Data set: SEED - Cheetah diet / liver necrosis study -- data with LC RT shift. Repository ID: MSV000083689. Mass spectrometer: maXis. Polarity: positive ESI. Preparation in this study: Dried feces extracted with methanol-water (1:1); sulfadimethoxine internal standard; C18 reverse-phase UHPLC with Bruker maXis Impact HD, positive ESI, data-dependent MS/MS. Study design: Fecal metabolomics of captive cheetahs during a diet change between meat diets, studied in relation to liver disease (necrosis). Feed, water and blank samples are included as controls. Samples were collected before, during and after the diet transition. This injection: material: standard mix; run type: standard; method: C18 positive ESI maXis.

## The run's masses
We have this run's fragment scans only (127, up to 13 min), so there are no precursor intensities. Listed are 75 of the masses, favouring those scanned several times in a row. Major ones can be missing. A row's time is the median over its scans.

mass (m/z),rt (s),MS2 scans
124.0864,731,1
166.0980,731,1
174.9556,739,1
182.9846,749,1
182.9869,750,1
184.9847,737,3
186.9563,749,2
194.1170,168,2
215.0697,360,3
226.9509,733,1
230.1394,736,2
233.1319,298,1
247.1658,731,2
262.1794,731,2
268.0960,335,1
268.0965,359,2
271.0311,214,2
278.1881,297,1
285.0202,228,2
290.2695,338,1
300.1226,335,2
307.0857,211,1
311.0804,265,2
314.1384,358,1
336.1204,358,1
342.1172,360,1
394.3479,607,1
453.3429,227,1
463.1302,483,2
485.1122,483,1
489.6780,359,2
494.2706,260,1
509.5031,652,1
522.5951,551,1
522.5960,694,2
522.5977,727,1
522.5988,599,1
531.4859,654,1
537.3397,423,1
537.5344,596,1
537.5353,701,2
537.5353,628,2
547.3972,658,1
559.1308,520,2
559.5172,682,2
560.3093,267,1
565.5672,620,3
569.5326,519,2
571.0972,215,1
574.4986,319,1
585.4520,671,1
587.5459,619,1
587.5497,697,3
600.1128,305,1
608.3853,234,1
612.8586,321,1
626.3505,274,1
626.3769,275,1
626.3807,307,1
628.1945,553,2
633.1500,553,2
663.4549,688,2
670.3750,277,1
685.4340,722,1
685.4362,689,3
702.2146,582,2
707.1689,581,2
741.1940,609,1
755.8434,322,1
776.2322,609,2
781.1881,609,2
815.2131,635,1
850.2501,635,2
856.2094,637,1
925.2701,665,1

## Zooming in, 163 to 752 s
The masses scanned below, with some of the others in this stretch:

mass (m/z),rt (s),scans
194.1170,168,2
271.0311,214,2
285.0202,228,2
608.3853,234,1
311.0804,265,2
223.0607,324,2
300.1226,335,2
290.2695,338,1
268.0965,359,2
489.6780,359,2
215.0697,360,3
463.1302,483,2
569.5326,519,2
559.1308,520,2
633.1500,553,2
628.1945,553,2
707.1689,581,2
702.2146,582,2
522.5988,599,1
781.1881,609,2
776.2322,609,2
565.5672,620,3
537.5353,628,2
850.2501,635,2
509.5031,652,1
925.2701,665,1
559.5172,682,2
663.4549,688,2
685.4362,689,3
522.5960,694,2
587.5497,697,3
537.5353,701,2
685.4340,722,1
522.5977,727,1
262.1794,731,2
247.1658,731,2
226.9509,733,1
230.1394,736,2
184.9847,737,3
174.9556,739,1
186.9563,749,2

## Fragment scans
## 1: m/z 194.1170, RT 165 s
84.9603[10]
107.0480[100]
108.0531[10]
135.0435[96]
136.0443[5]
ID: The ion is C11H16NO2+. A better scan would help confirm this.

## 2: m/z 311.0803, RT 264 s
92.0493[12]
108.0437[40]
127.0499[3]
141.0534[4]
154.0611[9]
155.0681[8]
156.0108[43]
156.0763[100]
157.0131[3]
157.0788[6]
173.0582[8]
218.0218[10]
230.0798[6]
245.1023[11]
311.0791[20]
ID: Likely Sulfadimethoxine, COc1cc(NS(=O)(=O)c2ccc(N)cc2)nc(OC)n1 (C12H14N4O4S, [M+H]+). Confidence 0.79. Class: Benzene and substituted derivatives.
Assigned peaks:
m/z 92.0493 C6H6N+ from *c1ccc(N)cc1
m/z 108.0437 C6H6NO+
m/z 154.0611 C6H8N3O2+ from *Nc1cc(OC)nc(OC)n1
m/z 156.0108 C6H6NO2S+ from *S(=O)(=O)c1ccc(N)cc1
m/z 156.0763 C6H10N3O2+ from *Nc1cc(OC)nc(OC)n1
m/z 245.1023 C12H13N4O2+
m/z 311.0791 precursor
Structure candidates for C12H14N4O4S [M+H]+, most likely first:
Sulfadimethoxine, COc1cc(NS(=O)(=O)c2ccc(N)cc2)nc(OC)n1, p=0.79
sulphamoprine, COc1cc(OC)nc(NS(=O)(=O)c2ccc(N)cc2)n1, p=0.09
Sulfadoxine, COc1ncnc(NS(=O)(=O)c2ccc(N)cc2)c1OC, p=0.05
none of these, p=0.07

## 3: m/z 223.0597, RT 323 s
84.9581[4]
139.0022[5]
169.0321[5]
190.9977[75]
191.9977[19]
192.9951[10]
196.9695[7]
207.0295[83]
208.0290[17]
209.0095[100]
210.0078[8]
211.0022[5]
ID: Best ion formula, uncertain: C11H11O5+. May be an in-source fragment. Much of the strong signal is not assigned to this ion.

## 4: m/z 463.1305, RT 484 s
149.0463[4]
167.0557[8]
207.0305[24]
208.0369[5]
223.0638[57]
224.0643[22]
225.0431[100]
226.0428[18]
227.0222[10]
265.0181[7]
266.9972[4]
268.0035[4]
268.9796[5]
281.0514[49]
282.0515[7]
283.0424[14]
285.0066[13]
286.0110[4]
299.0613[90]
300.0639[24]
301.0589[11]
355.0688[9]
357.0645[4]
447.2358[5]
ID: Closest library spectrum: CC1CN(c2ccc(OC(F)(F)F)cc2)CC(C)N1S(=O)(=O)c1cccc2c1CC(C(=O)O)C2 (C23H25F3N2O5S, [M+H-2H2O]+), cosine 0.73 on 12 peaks; too weak to name it. Formula: undetermined.

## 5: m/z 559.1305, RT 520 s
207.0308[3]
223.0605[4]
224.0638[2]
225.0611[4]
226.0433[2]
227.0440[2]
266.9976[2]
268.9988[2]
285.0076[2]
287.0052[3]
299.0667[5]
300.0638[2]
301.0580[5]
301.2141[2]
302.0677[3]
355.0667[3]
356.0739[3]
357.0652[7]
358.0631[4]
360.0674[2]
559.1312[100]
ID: Likely siloxane background ion. A better scan would help confirm this. Confidence 0.93.

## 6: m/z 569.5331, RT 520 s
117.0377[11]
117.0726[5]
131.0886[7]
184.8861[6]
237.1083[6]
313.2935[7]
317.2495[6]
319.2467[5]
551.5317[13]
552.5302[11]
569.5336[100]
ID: Likely inorganic or metal-containing ion. A better scan would help confirm this. Confidence 0.78.

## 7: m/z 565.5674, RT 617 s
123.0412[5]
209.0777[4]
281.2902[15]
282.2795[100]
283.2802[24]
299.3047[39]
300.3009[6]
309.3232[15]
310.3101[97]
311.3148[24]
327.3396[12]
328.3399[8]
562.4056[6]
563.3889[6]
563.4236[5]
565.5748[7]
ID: Best ion formula, uncertain: C36H73N2O2+. This spectrum alone may not be enough to confirm it. Confidence 0.83.
Assigned peaks:
m/z 282.2795 C18H36NO+
m/z 299.3047 C18H39N2O+
m/z 310.3101 C20H40NO+
Structure candidates for C36H72N2O2 [M+H]+, most likely first:
N-[2-(hexadecanoylamino)ethyl]octadecanamide, CCCCCCCCCCCCCCCCCC(=O)NCCNC(=O)CCCCCCCCCCCCCCC, p=0.11
CCCCCCCCCCCCCCCC(=O)NCCN(CC)C(=O)CCCCCCCCCCCCCCC (in silico), p=0.05
none of these, p=0.84

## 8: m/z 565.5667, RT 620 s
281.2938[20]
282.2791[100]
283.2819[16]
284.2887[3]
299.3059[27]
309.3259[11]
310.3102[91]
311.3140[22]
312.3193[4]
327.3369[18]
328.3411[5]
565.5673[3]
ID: Likely N-[2-(hexadecanoylamino)ethyl]octadecanamide, CCCCCCCCCCCCCCCCCC(=O)NCCNC(=O)CCCCCCCCCCCCCCC or a close isomer (C36H72N2O2, [M+H]+). Confidence 0.73. Class: Fatty Acyls.
Assigned peaks:
m/z 281.2938 C18H37N2+
m/z 282.2791 C18H36NO+
m/z 299.3059 C18H39N2O+
m/z 309.3259 C20H41N2+
m/z 310.3102 C20H40NO+
m/z 327.3369 C20H43N2O+
m/z 565.5673 precursor

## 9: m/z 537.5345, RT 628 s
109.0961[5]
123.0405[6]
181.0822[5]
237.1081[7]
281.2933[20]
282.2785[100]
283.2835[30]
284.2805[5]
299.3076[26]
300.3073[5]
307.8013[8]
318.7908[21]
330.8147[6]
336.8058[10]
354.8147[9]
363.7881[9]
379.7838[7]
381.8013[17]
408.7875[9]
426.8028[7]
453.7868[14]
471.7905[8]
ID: Tentatively N-[2-(hexadecanoylamino)ethyl]hexadecanamide, CCCCCCCCCCCCCCCC(=O)NCCNC(=O)CCCCCCCCCCCCCCC or a related isomer (C34H68N2O2, [M+H]+).

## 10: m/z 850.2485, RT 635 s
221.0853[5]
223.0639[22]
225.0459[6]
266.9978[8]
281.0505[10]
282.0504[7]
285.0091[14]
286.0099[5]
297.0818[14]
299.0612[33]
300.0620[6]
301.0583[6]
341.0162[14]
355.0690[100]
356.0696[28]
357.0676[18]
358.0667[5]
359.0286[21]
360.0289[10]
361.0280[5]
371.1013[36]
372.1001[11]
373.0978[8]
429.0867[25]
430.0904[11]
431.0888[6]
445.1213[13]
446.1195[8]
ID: Likely siloxane background ion. Confidence 0.95.

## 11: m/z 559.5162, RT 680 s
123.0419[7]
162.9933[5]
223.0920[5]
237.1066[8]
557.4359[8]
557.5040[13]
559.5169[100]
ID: Best ion formula, uncertain: C34H68N2NaO2+. This ion alone may not settle the call.

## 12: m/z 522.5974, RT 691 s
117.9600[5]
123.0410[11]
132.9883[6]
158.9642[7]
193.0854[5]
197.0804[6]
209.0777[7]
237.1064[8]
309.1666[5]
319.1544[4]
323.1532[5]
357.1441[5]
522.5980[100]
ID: Best ion formula, uncertain: C36H76N+.

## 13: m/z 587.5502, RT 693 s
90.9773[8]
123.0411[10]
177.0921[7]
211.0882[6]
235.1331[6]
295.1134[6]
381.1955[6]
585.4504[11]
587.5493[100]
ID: The ion is C36H72N2NaO2+. This ion alone may not settle the call.

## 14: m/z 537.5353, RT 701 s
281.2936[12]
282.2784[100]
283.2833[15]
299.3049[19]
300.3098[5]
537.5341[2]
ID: Tentatively N-[2-(hexadecanoylamino)ethyl]hexadecanamide, CCCCCCCCCCCCCCCC(=O)NCCNC(=O)CCCCCCCCCCCCCCC or a related isomer (C34H68N2O2, [M+H]+). Confidence 0.60. Class: Fatty Acyls. A better scan would help confirm this.
Assigned peaks:
m/z 282.2784 C18H36NO+
m/z 299.3049 C18H39N2O+
m/z 537.5341 precursor

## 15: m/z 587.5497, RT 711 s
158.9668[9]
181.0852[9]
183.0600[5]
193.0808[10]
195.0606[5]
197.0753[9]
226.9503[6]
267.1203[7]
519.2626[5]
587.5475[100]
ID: The ion is C36H72N2NaO2+. This ion alone may not settle the call.

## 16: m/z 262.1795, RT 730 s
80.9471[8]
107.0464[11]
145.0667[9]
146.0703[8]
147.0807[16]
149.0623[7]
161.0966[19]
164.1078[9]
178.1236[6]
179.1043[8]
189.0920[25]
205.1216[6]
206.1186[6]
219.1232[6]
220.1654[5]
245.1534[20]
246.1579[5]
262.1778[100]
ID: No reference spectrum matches. Formula: undetermined. Mass differences fit NH3 to 245.1534. By mass alone: 164.1078 C10H14NO+.

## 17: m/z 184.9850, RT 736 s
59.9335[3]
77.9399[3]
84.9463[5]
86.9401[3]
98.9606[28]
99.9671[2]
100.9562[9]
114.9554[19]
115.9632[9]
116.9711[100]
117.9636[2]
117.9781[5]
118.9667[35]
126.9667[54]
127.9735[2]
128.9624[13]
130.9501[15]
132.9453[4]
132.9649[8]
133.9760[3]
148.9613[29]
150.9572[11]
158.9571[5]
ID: Likely inorganic or metal-containing ion. Confidence 0.80.

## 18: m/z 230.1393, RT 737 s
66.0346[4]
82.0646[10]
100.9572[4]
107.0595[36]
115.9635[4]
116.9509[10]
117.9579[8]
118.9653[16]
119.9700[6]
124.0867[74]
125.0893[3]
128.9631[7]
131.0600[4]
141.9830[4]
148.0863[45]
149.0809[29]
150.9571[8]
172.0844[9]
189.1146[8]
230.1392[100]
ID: Best ion formula, uncertain: C12H16N5+. A better scan would help confirm this. Confidence 0.80.
Assigned peaks:
m/z 66.0346 C4H4N+
m/z 82.0646 C5H8N+
m/z 107.0595 C6H7N2+
m/z 124.0867 C6H10N3+
m/z 131.0600 C8H7N2+
m/z 148.0863 C8H10N3+
m/z 230.1392 precursor

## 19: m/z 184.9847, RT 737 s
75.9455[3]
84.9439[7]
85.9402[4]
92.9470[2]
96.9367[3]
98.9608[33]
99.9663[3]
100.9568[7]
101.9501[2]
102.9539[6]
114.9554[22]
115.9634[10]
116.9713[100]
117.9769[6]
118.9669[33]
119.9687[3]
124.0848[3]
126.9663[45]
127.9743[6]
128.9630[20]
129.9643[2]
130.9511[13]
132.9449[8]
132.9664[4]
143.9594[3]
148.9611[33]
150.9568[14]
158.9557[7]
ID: Likely inorganic or metal-containing ion. Confidence 0.80.

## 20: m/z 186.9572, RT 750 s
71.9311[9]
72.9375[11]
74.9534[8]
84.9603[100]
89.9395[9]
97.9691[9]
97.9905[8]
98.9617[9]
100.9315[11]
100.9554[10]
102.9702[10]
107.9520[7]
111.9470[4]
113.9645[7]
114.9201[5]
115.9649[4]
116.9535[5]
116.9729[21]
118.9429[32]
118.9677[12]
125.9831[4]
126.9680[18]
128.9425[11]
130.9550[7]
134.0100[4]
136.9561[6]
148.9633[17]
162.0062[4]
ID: Likely inorganic or metal-containing ion. Confidence 0.80.

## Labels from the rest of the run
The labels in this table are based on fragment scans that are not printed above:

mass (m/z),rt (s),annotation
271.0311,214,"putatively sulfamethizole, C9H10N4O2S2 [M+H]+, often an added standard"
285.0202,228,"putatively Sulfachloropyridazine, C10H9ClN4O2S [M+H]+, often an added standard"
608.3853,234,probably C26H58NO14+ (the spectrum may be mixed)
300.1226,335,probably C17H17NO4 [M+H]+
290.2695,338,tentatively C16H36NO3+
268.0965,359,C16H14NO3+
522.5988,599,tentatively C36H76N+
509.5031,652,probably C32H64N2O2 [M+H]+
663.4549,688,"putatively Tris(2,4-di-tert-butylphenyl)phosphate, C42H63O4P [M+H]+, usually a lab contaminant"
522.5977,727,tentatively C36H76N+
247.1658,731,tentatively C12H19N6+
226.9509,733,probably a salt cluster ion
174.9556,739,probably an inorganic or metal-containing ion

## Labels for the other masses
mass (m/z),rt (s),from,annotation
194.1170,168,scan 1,probably C11H16NO2+
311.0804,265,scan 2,"likely Sulfadimethoxine, C12H14N4O4S [M+H]+, often an added standard"
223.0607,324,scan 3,tentatively C11H11O5+ (the spectrum may be mixed)
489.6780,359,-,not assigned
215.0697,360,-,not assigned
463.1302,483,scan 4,not assigned
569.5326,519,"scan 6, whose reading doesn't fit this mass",not assigned
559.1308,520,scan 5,probably a siloxane background ion
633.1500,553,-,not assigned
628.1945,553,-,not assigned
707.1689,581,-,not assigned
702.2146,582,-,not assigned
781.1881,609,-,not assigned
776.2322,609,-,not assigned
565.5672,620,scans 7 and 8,"likely N-[2-(hexadecanoylamino)ethyl]octadecanamide or an isomer, C36H72N2O2 [M+H]+, usually a lab contaminant"
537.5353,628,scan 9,"tentatively N-[2-(hexadecanoylamino)ethyl]hexadecanamide or an isomer, C34H68N2O2 [M+H]+, usually a lab contaminant"
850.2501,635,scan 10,probably a siloxane background ion
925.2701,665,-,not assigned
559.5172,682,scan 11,tentatively C34H68N2NaO2+
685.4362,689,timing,"probably [M+Na]+ of the molecule that gives 663.4549 (putatively Tris(2,4-di-tert-butylphenyl)phosphate), usually a lab contaminant"
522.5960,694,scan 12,tentatively C36H76N+
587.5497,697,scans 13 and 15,probably C36H72N2NaO2+
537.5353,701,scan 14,"tentatively N-[2-(hexadecanoylamino)ethyl]hexadecanamide or an isomer, C34H68N2O2 [M+H]+, usually a lab contaminant"
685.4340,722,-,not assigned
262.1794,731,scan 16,not assigned
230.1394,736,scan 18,tentatively C12H16N5+
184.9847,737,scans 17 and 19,probably an inorganic or metal-containing ion
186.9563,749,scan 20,probably an inorganic or metal-containing ion

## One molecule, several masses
- At 688 s, 2 masses probably come from one molecule, putatively Tris(2,4-di-tert-butylphenyl)phosphate (C42H63O4P), usually a lab contaminant: 663.4549 [M+H]+ and 685.4362 [M+Na]+.